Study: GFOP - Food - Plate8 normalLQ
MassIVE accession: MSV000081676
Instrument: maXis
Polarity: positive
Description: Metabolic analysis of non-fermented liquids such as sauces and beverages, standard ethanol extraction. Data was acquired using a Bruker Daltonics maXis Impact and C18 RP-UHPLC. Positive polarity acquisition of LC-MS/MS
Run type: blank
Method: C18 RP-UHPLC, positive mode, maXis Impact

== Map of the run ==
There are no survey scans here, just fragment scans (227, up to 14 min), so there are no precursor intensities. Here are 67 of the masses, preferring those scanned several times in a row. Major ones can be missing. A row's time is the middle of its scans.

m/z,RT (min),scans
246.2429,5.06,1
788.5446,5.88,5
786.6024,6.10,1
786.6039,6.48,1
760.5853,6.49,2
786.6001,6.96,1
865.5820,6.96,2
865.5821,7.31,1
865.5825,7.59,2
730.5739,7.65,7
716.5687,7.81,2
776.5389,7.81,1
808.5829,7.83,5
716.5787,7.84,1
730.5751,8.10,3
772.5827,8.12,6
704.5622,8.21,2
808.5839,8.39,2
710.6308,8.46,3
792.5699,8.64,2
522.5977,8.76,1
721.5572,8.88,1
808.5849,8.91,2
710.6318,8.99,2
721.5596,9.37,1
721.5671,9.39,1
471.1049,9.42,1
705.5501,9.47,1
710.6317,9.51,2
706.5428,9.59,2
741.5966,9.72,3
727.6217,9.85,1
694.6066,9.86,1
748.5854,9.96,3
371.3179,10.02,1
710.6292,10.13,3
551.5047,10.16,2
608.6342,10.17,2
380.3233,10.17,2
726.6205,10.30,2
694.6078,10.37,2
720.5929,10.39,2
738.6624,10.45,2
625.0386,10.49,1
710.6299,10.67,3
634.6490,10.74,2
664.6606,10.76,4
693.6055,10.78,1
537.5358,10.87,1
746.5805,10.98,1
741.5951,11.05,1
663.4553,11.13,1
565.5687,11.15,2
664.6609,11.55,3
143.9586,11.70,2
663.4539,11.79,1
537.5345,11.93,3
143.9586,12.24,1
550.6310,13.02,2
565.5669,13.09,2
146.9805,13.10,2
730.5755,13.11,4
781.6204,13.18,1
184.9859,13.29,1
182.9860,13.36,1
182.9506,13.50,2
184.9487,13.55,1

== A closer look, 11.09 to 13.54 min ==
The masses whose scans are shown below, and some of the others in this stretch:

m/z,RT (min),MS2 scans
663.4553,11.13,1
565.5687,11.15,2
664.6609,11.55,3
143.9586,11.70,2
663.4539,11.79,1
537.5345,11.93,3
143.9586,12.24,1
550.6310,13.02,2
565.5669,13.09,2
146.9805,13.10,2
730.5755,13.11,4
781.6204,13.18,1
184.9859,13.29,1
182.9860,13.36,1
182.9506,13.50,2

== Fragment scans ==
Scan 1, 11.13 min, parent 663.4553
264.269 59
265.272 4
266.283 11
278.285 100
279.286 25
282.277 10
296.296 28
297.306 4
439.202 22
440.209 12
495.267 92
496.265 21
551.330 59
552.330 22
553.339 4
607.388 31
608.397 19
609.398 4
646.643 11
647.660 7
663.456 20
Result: The ion is C42H64O4P+. Much of the strong signal is not assigned to this ion.

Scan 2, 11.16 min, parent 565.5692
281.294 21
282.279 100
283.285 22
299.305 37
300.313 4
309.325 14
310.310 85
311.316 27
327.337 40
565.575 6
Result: Tentatively N-[2-(hexadecanoylamino)ethyl]octadecanamide, CCCCCCCCCCCCCCCCCC(=O)NCCNC(=O)CCCCCCCCCCCCCCC or a related isomer (C36H72N2O2, [M+H]+). Class: Fatty Acyls.
Assigned peaks: 281.294 C18H37N2+; 282.279 C18H36NO+; 299.305 C18H39N2O+; 309.325 C20H41N2+; 310.310 C20H40NO+; 327.337 C20H43N2O+
Ranked candidates for C36H72N2O2 [M+H]+: N-[2-(hexadecanoylamino)ethyl]octadecanamide, CCCCCCCCCCCCCCCCCC(=O)NCCNC(=O)CCCCCCCCCCCCCCC: 0.43; something else: 0.57

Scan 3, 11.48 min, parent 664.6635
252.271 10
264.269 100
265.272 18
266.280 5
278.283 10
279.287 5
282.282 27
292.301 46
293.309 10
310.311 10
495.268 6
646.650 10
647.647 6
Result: A weak lead: Cer 43:1;O2, C43H85NO3, [M+H]+.
Assigned peaks: 264.269 C18H34N+; 278.283 C19H36N+; 292.301 C20H38N+; 310.311 C20H40NO+; 646.650 C43H84NO2+ loss of H2O

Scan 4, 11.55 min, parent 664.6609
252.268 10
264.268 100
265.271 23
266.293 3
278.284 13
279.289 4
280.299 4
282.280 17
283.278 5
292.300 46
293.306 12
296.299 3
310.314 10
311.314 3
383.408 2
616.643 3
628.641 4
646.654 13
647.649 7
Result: Level 3: Cer 43:1;O2 | C43H85NO3 | [M+H]+. Only the total of carbons and double bonds is known.
Assigned peaks: 252.268 C17H34N+; 264.268 C18H34N+; 278.284 C19H36N+; 280.299 C19H38N+; 282.280 C18H36NO+; 292.300 C20H38N+

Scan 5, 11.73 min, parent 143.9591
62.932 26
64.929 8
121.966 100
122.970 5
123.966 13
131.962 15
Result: Reads as inorganic or metal-containing ion.

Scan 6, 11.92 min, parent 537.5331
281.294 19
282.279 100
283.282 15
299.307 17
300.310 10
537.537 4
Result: Tentatively N-[2-(hexadecanoylamino)ethyl]hexadecanamide, CCCCCCCCCCCCCCCC(=O)NCCNC(=O)CCCCCCCCCCCCCCC or a related isomer (C34H68N2O2, [M+H]+). Class: Fatty Acyls.
Assigned peaks: 281.294 C18H37N2+; 282.279 C18H36NO+; 299.307 C18H39N2O+; 537.537 C34H69N2O2+ (precursor)

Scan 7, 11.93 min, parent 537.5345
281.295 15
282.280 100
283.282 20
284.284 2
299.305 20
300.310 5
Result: Tentatively N-[2-(hexadecanoylamino)ethyl]hexadecanamide, CCCCCCCCCCCCCCCC(=O)NCCNC(=O)CCCCCCCCCCCCCCC or a related isomer (C34H68N2O2, [M+H]+). Class: Fatty Acyls.
Assigned peaks: 281.295 C18H37N2+; 282.280 C18H36NO+; 299.305 C18H39N2O+

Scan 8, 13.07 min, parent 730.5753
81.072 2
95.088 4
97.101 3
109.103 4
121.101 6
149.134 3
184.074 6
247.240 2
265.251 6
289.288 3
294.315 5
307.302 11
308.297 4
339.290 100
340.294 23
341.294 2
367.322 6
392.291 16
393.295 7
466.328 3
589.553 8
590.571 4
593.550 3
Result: The ion is C41H81NO7P+. Class: Glycerophospholipids.
Assigned peaks: 121.101 C9H13+; 294.315 C20H40N+; 339.290 C21H39O3+; 367.322 C23H43O3+; 392.291 C20H43NO4P+; 589.553 C39H73O3+

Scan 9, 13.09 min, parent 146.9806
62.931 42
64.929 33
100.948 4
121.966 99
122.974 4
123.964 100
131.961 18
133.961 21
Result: Reads as inorganic or metal-containing ion.

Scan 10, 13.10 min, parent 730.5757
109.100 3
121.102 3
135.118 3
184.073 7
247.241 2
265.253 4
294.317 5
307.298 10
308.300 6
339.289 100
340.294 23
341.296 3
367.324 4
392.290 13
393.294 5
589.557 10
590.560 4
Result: The ion is C41H81NO7P+. Class: Glycerophospholipids.
Assigned peaks: 294.317 C20H40N+; 307.298 C21H39O+; 339.289 C21H39O3+; 392.290 C24H40O4+•; 589.557 C39H73O3+

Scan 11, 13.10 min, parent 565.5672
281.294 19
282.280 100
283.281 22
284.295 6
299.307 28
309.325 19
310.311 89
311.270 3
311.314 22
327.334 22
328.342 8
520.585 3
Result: C36H73N2O2+; most likely C36H72N2O2 as [M+H]+. No structure assigned. Class: Fatty Acyls.
Assigned peaks: 281.294 C18H37N2+; 282.280 C18H36NO+; 284.295 C18H38NO+; 299.307 C18H39N2O+; 309.325 C20H41N2+; 310.311 C20H40NO+
Ranked candidates for C36H72N2O2 [M+H]+: N-[2-(hexadecanoylamino)ethyl]octadecanamide, CCCCCCCCCCCCCCCCCC(=O)NCCNC(=O)CCCCCCCCCCCCCCC: 0.62; something else: 0.38

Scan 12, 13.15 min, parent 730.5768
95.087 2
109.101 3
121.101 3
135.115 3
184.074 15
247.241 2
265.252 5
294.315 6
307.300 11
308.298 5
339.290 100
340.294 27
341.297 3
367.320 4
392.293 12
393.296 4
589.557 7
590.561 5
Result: The ion is C41H81NO7P+. Class: Glycerophospholipids.
Assigned peaks: 265.252 C18H33O+; 294.315 C20H40N+; 307.300 C21H39O+; 339.290 C21H39O3+; 367.320 C23H43O3+; 589.557 C39H73O3+; 590.561 C35H77NO3P+

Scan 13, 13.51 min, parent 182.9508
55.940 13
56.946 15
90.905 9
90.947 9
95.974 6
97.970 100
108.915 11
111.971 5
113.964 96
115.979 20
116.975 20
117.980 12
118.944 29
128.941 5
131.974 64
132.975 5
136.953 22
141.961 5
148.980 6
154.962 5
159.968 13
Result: Reads as inorganic or metal-containing ion.

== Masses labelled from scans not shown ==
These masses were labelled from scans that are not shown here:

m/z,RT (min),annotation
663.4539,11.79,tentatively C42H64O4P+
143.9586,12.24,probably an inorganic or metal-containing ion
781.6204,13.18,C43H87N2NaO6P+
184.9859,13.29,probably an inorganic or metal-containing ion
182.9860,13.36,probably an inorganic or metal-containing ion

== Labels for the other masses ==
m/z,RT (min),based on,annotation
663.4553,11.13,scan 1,probably C42H64O4P+ (the spectrum may be mixed)
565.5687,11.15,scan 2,"tentatively N-[2-(hexadecanoylamino)ethyl]octadecanamide or an isomer, C36H72N2O2 [M+H]+, usually a lab contaminant"
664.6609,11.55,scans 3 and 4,"Cer 43:1;O2, C43H85NO3 [M+H]+"
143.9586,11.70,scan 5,probably an inorganic or metal-containing ion
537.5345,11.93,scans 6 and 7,"tentatively N-[2-(hexadecanoylamino)ethyl]hexadecanamide or an isomer, C34H68N2O2 [M+H]+, usually a lab contaminant"
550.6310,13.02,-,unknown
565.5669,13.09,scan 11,probably C36H72N2O2 [M+H]+
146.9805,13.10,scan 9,probably an inorganic or metal-containing ion
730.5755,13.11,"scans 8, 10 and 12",C41H81NO7P+
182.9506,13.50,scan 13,probably an inorganic or metal-containing ion